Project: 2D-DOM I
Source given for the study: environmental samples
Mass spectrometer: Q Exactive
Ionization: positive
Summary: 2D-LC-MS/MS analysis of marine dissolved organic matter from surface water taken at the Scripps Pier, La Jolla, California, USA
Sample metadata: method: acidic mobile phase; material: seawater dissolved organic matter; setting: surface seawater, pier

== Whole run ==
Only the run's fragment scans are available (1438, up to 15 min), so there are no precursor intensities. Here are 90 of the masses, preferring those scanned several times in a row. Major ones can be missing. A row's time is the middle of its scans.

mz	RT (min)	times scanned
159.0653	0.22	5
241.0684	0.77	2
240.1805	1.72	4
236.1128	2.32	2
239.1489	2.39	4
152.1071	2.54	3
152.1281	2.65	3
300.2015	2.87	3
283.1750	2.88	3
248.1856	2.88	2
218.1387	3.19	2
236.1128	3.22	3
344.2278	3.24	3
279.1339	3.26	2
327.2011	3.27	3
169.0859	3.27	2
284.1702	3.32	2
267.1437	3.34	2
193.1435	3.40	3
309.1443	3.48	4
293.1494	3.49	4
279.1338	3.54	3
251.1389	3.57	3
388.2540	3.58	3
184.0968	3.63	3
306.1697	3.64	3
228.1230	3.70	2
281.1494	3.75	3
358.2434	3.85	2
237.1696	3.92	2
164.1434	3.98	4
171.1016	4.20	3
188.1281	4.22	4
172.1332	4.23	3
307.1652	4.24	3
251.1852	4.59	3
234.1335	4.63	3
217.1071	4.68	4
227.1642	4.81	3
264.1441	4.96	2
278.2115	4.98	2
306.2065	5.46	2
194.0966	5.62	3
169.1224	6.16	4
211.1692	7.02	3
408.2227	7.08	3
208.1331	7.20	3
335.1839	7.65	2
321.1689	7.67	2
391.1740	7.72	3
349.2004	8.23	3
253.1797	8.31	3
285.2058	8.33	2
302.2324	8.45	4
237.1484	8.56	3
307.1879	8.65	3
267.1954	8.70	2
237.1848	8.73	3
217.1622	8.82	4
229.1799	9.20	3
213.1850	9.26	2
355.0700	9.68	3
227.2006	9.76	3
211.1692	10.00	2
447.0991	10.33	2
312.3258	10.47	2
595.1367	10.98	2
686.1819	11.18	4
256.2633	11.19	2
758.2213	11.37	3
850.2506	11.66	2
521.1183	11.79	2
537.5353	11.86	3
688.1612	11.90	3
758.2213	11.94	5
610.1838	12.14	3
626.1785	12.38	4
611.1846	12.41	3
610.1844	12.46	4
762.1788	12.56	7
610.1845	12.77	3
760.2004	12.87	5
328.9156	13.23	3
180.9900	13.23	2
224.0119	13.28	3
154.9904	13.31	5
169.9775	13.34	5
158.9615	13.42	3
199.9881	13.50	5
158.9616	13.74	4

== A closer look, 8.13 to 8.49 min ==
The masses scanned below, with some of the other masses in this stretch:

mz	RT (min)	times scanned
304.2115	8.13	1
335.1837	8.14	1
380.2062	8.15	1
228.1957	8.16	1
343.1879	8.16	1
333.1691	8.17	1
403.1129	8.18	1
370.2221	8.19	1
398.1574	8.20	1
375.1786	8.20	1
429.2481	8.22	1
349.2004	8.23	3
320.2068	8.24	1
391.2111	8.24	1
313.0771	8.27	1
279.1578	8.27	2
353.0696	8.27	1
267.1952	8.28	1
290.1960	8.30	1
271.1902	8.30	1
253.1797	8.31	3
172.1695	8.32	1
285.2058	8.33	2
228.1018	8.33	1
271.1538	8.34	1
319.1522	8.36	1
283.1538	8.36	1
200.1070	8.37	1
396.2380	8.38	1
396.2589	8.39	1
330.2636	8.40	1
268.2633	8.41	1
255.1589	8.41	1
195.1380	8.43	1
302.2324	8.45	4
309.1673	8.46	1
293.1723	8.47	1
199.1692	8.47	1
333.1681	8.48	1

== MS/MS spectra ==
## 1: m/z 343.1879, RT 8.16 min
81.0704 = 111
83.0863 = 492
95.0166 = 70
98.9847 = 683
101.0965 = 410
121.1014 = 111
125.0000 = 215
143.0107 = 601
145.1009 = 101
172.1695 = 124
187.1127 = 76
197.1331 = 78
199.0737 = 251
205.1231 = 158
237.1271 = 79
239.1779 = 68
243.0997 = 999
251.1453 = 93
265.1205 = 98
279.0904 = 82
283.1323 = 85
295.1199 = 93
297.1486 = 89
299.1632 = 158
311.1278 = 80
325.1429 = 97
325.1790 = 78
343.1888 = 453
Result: Tentatively bis(2-butoxyethyl) 2-hydroxyethyl phosphate, CCCCOCCOP(=O)(OCCO)OCCOCCCC (C14H31O7P, [M+H]+).
Candidates for C14H31O7P [M+H]+, with the chance of each:
bis(2-butoxyethyl) 2-hydroxyethyl phosphate, CCCCOCCOP(=O)(OCCO)OCCOCCCC (0.59)
CCCCOCCOCCOP(=O)(O)OCCOCCCC (in silico) (0.05)
not listed (0.36)
Assigned peaks:
81.0704: C6H9+
83.0863: C6H11+
98.9847: H4O4P+
101.0965: C6H13O+
121.1014: C9H13+
125.0000: C2H6O4P+
143.0107: C2H8O5P+
145.1009: C11H13+
187.1127: C13H15O+
199.0737: C6H16O5P+ loss of C8H16O2
205.1231: C13H17O2+
239.1779: C11H28O3P+ loss of C3H4O4
243.0997: C8H20O6P+ loss of C6H12O
265.1205: C11H22O5P+
299.1632: C12H28O6P+ loss of C2H4O
325.1790: C14H30O6P+ loss of H2O
343.1888: precursor

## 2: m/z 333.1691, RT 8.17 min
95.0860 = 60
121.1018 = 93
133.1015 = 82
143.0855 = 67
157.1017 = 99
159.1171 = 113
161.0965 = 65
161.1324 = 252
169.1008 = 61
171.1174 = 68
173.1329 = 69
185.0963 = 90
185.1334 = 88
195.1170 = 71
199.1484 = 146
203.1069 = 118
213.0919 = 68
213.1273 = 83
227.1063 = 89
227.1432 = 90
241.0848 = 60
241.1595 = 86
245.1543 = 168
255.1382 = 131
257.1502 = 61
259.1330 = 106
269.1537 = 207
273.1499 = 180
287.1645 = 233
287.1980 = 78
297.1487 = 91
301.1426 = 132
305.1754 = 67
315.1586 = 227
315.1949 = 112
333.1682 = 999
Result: Precursor loses H2O to 315.1586, CH4O to 301.1426, CH2O2 to 287.1645, CH2O2 + H2O to 269.1537. By mass alone: 173.1329 C13H17+, 171.1174 C13H15+, 161.1324 C12H17+, 159.1171 C12H15+, 157.1017 C12H13+, 143.0855 C11H11+, 133.1015 C10H13+, 121.1018 C9H13+, 95.0860 C7H11+. No formula scored well. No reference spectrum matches.

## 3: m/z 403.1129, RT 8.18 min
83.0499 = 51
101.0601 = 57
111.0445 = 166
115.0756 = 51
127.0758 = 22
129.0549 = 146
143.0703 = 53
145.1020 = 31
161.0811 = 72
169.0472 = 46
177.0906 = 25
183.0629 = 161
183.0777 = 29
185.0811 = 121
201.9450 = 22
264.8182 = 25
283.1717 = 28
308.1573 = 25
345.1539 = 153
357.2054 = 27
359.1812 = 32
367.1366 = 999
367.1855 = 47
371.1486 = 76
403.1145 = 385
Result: Precursor loses HCl to 367.1366. By mass alone: 161.0811 C7H13O4+, 143.0703 C7H11O3+, 129.0549 C6H9O3+, 115.0756 C6H11O2+, 111.0445 C6H7O2+, 101.0601 C5H9O2+, 83.0499 C5H7O+. No formula scored well. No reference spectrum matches.

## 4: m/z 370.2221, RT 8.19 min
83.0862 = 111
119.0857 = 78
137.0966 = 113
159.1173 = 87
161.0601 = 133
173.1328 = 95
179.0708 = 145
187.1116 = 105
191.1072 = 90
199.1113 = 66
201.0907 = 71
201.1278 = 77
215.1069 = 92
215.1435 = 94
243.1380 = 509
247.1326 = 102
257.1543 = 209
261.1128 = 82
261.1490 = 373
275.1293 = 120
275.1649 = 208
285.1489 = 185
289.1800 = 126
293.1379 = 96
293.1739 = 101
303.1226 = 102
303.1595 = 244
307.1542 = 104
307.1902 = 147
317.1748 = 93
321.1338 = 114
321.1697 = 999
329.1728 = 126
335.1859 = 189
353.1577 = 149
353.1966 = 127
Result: Likely formula C19H28O6 ([M+NH4]+, ion C19H32NO6+).
Assigned peaks:
83.0862: C6H11+
119.0857: C9H11+
137.0966: C9H13O+
159.1173: C12H15+
161.0601: C10H9O2+
173.1328: C13H17+ loss of C6H15NO6
179.0708: C10H11O3+ loss of C9H21NO3
187.1116: C13H15O+
191.1072: C12H15O2+ loss of C7H17NO4
199.1113: C14H15O+
201.0907: C13H13O2+
201.1278: C14H17O+
243.1380: C16H19O2+
257.1543: C17H21O2+
261.1490: C16H21O3+
275.1293: C16H19O4+
275.1649: C17H23O3+
285.1489: C18H21O3+
289.1800: C18H25O3+
303.1595: C18H23O4+
307.1542: C17H23O5+
307.1902: C18H27O4+ loss of CH5NO2
317.1748: C19H25O4+ loss of 2 H2O + NH3
321.1697: C18H25O5+
335.1859: C19H27O5+ loss of H2O + NH3
353.1966: C19H29O6+ loss of NH3

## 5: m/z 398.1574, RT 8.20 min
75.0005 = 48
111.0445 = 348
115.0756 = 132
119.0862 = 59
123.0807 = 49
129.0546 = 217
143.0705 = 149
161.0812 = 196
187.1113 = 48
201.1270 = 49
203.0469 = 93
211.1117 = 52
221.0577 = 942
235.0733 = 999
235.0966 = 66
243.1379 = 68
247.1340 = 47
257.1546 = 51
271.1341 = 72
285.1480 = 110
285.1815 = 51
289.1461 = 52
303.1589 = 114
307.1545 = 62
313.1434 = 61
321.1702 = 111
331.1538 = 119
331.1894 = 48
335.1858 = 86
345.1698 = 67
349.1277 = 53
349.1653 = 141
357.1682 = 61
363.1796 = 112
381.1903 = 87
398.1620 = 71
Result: By mass alone: 161.0812 C7H13O4+, 143.0705 C7H11O3+, 129.0546 C6H9O3+, 119.0862 C9H11+, 115.0756 C6H11O2+, 111.0445 C6H7O2+. Candidate ion formulas, none certain: C20H25NNaO6+ 0.21. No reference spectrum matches.

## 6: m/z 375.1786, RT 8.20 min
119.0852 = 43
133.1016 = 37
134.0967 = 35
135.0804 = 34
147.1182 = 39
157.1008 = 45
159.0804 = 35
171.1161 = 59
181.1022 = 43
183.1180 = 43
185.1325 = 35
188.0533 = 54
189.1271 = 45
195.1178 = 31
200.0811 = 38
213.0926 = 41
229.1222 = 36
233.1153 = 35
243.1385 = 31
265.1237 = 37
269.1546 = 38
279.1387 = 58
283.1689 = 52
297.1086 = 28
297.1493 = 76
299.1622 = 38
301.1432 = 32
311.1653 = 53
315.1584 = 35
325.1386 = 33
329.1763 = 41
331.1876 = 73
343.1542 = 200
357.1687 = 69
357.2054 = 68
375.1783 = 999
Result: Appears at about the same time as scan 4, and together they fit one molecule, C19H28O6, as [M+NH4]+ there and [M+Na]+ here. From this scan alone: Precursor loses H2O to 357.1687, CH4O to 343.1542, C2H4O2 to 315.1584, C6H10O4 to 229.1222. By mass alone: 135.0804 C9H11O+, 134.0967 C9H12N+, 133.1016 C10H13+, 119.0852 C9H11+. No formula scored well. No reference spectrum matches.

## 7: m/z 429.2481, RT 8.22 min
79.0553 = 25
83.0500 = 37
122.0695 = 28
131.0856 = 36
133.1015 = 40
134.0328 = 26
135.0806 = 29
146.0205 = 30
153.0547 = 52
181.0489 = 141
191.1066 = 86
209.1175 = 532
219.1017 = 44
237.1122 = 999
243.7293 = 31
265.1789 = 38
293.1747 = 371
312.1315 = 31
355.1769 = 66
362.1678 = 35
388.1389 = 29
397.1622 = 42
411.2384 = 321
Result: The ion is C22H37O8+.
Assigned peaks:
133.1015: C10H13+
153.0547: C8H9O3+
191.1066: C12H15O2+
209.1175: C12H17O3+
219.1017: C13H15O3+
237.1122: C13H17O4+ loss of C9H20O4
293.1747: C17H25O4+ loss of C5H12O4
355.1769: C18H27O7+ loss of C4H10O
411.2384: C22H35O7+ loss of H2O

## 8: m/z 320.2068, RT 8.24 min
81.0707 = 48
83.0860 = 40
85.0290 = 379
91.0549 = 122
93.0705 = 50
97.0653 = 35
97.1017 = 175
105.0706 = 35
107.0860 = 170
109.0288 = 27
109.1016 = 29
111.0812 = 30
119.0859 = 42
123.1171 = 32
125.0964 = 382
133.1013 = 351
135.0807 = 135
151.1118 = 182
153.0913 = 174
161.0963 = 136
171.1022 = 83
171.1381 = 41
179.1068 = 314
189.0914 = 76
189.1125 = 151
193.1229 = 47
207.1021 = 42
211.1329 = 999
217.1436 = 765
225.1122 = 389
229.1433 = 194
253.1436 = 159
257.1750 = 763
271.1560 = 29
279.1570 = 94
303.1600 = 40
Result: Likely formula C15H26O6 ([M+NH4]+, ion C15H30NO6+).
Assigned peaks:
81.0707: C6H9+
85.0290: C4H5O2+
91.0549: C7H7+
93.0705: C7H9+
97.1017: C7H13+
107.0860: C8H11+
119.0859: C9H11+
125.0964: C8H13O+ loss of C7H17NO5
133.1013: C10H13+
135.0807: C9H11O+
151.1118: C10H15O+
153.0913: C9H13O2+
161.0963: C11H13O+
171.1022: C9H15O3+ loss of C6H15NO3
171.1381: C10H19O2+ loss of C5H11NO4
189.0914: C12H13O2+
189.1125: C9H17O4+ loss of C6H13NO2
193.1229: C12H17O2+
207.1021: C12H15O3+
211.1329: C12H19O3+
217.1436: C11H21O4+ loss of C4H9NO2
225.1122: C12H17O4+
229.1433: C12H21O4+ loss of C3H9NO2
253.1436: C14H21O4+
257.1750: C14H25O4+ loss of CH5NO2

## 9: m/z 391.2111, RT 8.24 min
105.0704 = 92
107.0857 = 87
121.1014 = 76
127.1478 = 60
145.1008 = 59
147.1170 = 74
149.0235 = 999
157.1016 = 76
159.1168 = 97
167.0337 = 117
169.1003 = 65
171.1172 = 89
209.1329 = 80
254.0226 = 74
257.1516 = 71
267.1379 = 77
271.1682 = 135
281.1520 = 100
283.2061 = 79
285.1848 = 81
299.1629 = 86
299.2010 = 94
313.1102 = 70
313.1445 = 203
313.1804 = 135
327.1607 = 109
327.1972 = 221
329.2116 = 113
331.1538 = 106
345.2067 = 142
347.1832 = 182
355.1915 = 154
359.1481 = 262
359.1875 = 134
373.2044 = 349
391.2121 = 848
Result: Likely formula C22H30O6 ([M+H]+, ion C22H31O6+).
Assigned peaks:
105.0704: C8H9+
107.0857: C8H11+
121.1014: C9H13+
127.1478: C9H19+
145.1008: C11H13+
147.1170: C11H15+
149.0235: C8H5O3+
157.1016: C12H13+
159.1168: C12H15+
167.0337: C8H7O4+
171.1172: C13H15+
209.1329: C16H17+ loss of C6H14O6
283.2061: C20H27O+ loss of C2H4O5
285.1848: C19H25O2+ loss of C3H6O4
299.2010: C20H27O2+ loss of C2H4O4
313.1445: C19H21O4+
313.1804: C20H25O3+ loss of C2H6O3
327.1607: C20H23O4+
327.1972: C21H27O3+ loss of CH2O2 + H2O
329.2116: C21H29O3+ loss of CH2O3
331.1538: C19H23O5+ loss of C3H8O
345.2067: C21H29O4+ loss of CH2O2
355.1915: C22H27O4+ loss of 2 H2O
391.2121: precursor

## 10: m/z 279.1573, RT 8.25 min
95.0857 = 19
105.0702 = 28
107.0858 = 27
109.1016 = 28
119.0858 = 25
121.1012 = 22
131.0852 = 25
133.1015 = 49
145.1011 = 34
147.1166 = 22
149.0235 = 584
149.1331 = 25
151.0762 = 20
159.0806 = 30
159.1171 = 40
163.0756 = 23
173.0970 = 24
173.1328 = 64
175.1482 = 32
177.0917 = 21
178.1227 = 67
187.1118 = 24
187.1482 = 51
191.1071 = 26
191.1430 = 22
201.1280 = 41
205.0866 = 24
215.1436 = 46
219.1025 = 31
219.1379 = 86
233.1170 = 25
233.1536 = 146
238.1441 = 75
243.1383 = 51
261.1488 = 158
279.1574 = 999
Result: Tentative composition C14H24NaO4+. Another ion of the same compound would help confirm this.

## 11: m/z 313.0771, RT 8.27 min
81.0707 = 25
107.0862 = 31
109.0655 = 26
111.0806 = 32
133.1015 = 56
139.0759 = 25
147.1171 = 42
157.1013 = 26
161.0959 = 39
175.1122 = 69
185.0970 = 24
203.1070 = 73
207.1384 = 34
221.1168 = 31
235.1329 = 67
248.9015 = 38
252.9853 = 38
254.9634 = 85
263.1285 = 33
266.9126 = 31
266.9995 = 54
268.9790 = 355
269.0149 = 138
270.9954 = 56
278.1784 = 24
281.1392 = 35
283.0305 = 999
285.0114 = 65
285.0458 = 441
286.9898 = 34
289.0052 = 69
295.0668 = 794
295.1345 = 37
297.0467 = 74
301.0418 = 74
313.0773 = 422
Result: Precursor loses H2O to 295.0668, C2H4 to 285.0458. Candidate ion formulas, none certain: C14H18ClN2O2S+ 0.38. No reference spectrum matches.

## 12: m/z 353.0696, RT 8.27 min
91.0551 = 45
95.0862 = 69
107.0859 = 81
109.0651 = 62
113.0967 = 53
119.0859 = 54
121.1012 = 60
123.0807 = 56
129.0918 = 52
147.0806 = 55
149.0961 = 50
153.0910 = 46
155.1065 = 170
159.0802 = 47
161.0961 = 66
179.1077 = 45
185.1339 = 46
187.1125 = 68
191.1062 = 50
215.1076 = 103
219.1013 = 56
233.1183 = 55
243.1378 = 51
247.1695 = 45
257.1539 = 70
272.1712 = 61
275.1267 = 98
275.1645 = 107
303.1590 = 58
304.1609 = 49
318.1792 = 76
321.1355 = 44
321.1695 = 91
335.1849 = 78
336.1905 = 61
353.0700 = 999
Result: By mass alone: 149.0961 C10H13O+, 129.0918 C7H13O2+, 123.0807 C8H11O+, 121.1012 C9H13+, 119.0859 C9H11+, 113.0967 C7H13O+, 109.0651 C7H9O+, 107.0859 C8H11+, 95.0862 C7H11+. No formula scored well. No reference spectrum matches.

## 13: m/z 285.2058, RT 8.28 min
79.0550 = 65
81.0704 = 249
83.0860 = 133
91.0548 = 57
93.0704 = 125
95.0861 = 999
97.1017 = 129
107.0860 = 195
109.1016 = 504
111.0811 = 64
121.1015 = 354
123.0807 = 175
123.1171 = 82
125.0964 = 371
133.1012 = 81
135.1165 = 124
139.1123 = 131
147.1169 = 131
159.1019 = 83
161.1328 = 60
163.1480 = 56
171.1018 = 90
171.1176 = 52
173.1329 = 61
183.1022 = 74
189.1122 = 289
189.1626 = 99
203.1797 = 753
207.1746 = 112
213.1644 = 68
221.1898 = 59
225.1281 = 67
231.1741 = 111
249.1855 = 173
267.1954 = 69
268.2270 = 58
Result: The ion is C16H29O4+.
Assigned peaks:
79.0550: C6H7+
81.0704: C6H9+
83.0860: C6H11+
91.0548: C7H7+
93.0704: C7H9+ loss of C9H20O4
95.0861: C7H11+ loss of C9H18O4
97.1017: C7H13+ loss of C9H16O4
107.0860: C8H11+ loss of C8H18O4
109.1016: C8H13+ loss of C8H16O4
111.0811: C7H11O+ loss of C9H18O3
121.1015: C9H13+ loss of C7H16O4
123.0807: C8H11O+ loss of C8H18O3
123.1171: C9H15+ loss of C7H14O4
125.0964: C8H13O+ loss of C8H16O3
133.1012: C10H13+
135.1165: C10H15+ loss of C6H14O4
139.1123: C9H15O+ loss of C7H14O3
147.1169: C11H15+
159.1019: C8H15O3+ loss of C8H14O
163.1480: C12H19+ loss of C4H10O4
171.1018: C9H15O3+ loss of C7H14O
171.1176: C13H15+
173.1329: C13H17+
183.1022: C10H15O3+ loss of C6H14O
189.1122: C9H17O4+ loss of C7H12
203.1797: C15H23+
207.1746: C14H23O+ loss of C2H6O3
213.1644: C16H21+
221.1898: C15H25O+ loss of CH2O2 + H2O
231.1741: C16H23O+ loss of 3 H2O
249.1855: C16H25O2+ loss of 2 H2O
267.1954: C16H27O3+ loss of H2O

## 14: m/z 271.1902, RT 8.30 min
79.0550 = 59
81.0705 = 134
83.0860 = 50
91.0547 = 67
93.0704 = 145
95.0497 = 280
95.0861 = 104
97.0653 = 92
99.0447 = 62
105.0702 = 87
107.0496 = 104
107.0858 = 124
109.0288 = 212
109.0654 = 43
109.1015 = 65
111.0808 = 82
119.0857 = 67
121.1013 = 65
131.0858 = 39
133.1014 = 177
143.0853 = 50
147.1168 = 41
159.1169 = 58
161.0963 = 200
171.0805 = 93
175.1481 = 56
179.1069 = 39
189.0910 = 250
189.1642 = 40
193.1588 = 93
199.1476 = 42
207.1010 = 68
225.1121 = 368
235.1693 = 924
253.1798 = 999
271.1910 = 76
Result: The ion is C15H27O4+.
Assigned peaks:
79.0550: C6H7+ loss of C9H20O4
81.0705: C6H9+ loss of C9H18O4
83.0860: C6H11+ loss of C9H16O4
91.0547: C7H7+
93.0704: C7H9+ loss of C8H18O4
95.0497: C6H7O+ loss of C9H20O3
95.0861: C7H11+ loss of C8H16O4
97.0653: C6H9O+ loss of C9H18O3
99.0447: C5H7O2+ loss of C10H20O2
105.0702: C8H9+
107.0496: C7H7O+
107.0858: C8H11+ loss of C7H16O4
109.0288: C6H5O2+
109.0654: C7H9O+ loss of C8H18O3
109.1015: C8H13+ loss of C7H14O4
111.0808: C7H11O+ loss of C8H16O3
119.0857: C9H11+
121.1013: C9H13+ loss of C6H14O4
133.1014: C10H13+
143.0853: C11H11+
147.1168: C11H15+
159.1169: C12H15+
175.1481: C13H19+
193.1588: C13H21O+ loss of C2H6O3
199.1476: C15H19+
235.1693: C15H23O2+ loss of 2 H2O
253.1798: C15H25O3+ loss of H2O
271.1910: precursor

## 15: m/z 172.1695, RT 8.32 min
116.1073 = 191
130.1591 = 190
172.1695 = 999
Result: Likely formula C10H21NO ([M+H]+, ion C10H22NO+). Class: Carboxylic acids and derivatives.
Candidates for C10H21NO [M+H]+, with the chance of each:
N,N-Dibutylacetamide, CCCCN(CCCC)C(C)=O (0.39)
not listed (0.61)
Assigned peaks:
116.1073: C6H14NO+ loss of C4H8
130.1591: C8H20N+ loss of C2H2O
172.1695: precursor

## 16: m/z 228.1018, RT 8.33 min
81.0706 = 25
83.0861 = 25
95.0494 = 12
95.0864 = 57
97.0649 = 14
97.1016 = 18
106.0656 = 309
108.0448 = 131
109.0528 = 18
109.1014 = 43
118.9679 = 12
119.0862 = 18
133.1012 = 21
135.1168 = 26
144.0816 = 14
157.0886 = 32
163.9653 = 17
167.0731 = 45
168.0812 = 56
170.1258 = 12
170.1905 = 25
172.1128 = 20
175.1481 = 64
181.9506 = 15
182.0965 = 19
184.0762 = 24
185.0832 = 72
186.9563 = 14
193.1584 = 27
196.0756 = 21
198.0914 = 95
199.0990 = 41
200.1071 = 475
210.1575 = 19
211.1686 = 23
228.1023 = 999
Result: The ion is C14H14NO2+.
Assigned peaks:
81.0706: C6H9+ loss of C8H5NO2
106.0656: C7H8N+ loss of C7H6O2
108.0448: C6H6NO+ loss of C8H8O
168.0812: C12H10N+ loss of C2H4O2
172.1128: C12H14N+ loss of C2O2
182.0965: C13H12N+ loss of CH2O2
184.0762: C12H10NO+ loss of C2H4O
185.0832: C12H11NO+•
196.0756: C13H10NO+ loss of CH4O
198.0914: C13H12NO+ loss of CH2O
200.1071: C13H14NO+ loss of CO
228.1023: precursor

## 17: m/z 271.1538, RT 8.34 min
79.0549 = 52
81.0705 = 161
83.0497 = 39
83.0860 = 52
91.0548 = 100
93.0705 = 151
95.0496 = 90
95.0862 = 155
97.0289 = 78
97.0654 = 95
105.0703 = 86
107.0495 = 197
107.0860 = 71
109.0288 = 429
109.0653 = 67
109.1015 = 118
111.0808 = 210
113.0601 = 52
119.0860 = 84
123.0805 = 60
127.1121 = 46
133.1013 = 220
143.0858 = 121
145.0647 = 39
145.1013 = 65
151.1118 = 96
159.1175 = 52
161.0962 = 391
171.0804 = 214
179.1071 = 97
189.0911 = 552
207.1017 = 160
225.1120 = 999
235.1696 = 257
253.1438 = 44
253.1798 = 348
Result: Likely formula C14H22O5 ([M+H]+, ion C14H23O5+).
Assigned peaks:
79.0549: C6H7+ loss of C8H16O5
81.0705: C6H9+ loss of C8H14O5
83.0860: C6H11+ loss of C8H12O5
91.0548: C7H7+ loss of C7H16O5
93.0705: C7H9+ loss of C7H14O5
95.0496: C6H7O+ loss of C8H16O4
95.0862: C7H11+ loss of C7H12O5
97.0289: C5H5O2+ loss of C9H18O3
97.0654: C6H9O+ loss of C8H14O4
105.0703: C8H9+ loss of C6H14O5
107.0495: C7H7O+ loss of C7H16O4
107.0860: C8H11+ loss of C6H12O5
109.0288: C6H5O2+ loss of C8H18O3
109.0653: C7H9O+ loss of C7H14O4
109.1015: C8H13+ loss of C6H10O5
111.0808: C7H11O+ loss of C7H12O4
113.0601: C6H9O2+ loss of C8H14O3
119.0860: C9H11+ loss of C5H12O5
123.0805: C8H11O+ loss of C6H12O4
127.1121: C8H15O+ loss of C6H8O4
133.1013: C10H13+ loss of C4H10O5
143.0858: C11H11+
145.1013: C11H13+
151.1118: C10H15O+ loss of C4H8O4
159.1175: C12H15+
161.0962: C11H13O+
171.0804: C12H11O+
179.1071: C11H15O2+ loss of C3H8O3
189.0911: C12H13O2+
207.1017: C12H15O3+
225.1120: C12H17O4+ loss of C2H6O
253.1438: C14H21O4+ loss of H2O

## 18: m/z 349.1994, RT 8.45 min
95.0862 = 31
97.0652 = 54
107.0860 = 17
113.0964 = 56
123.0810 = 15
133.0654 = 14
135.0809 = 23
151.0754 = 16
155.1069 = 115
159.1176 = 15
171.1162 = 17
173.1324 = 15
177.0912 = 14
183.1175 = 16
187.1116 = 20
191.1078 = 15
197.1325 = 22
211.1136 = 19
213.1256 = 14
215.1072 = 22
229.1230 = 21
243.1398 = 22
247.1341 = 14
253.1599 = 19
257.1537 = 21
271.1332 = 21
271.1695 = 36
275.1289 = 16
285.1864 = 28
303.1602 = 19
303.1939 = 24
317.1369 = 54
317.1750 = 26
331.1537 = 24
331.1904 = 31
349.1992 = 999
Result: Precursor loses H2O to 331.1904, CH4O to 317.1750, CH2O2 to 303.1939. By mass alone: 173.1324 C13H17+, 159.1176 C12H15+, 155.1069 C9H15O2+, 135.0809 C9H11O+, 123.0810 C8H11O+, 113.0964 C7H13O+, 107.0860 C8H11+, 97.0652 C6H9O+, 95.0862 C7H11+. No formula scored well. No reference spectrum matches.

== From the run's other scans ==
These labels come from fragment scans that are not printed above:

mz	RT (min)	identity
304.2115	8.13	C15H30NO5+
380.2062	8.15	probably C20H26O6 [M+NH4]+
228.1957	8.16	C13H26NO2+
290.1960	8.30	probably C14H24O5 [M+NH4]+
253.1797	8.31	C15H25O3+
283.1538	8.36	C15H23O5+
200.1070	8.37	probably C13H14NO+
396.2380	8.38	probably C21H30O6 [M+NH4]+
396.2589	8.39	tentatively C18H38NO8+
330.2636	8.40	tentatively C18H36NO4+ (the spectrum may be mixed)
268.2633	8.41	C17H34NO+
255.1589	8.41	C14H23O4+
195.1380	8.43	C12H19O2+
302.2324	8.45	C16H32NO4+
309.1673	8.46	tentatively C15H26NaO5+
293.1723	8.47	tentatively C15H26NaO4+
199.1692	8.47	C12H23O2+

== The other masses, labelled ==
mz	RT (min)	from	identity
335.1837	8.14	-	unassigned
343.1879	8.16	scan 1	tentatively bis(2-butoxyethyl) 2-hydroxyethyl phosphate, C14H31O7P [M+H]+, usually a lab contaminant
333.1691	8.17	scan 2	unassigned
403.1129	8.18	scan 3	unassigned
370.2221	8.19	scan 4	probably C19H28O6 [M+NH4]+
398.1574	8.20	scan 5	unassigned
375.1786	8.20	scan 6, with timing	probably [M+Na]+ of the molecule that gives 370.2221 (C19H28O6)
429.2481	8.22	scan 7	C22H37O8+
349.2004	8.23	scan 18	unassigned
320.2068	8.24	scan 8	probably C15H26O6 [M+NH4]+
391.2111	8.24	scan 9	probably C22H30O6 [M+H]+
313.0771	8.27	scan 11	unassigned
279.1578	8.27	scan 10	tentatively C14H24NaO4+
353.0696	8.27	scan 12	unassigned
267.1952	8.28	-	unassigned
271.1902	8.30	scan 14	C15H27O4+
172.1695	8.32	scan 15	probably C10H21NO [M+H]+
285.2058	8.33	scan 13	C16H29O4+
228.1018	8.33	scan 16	C14H14NO2+
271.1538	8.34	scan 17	probably C14H22O5 [M+H]+
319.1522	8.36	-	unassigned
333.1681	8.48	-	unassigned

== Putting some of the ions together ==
- At 8.19 min, 2 masses probably come from one molecule, C19H28O6: 370.2221 [M+NH4]+ and 375.1786 [M+Na]+.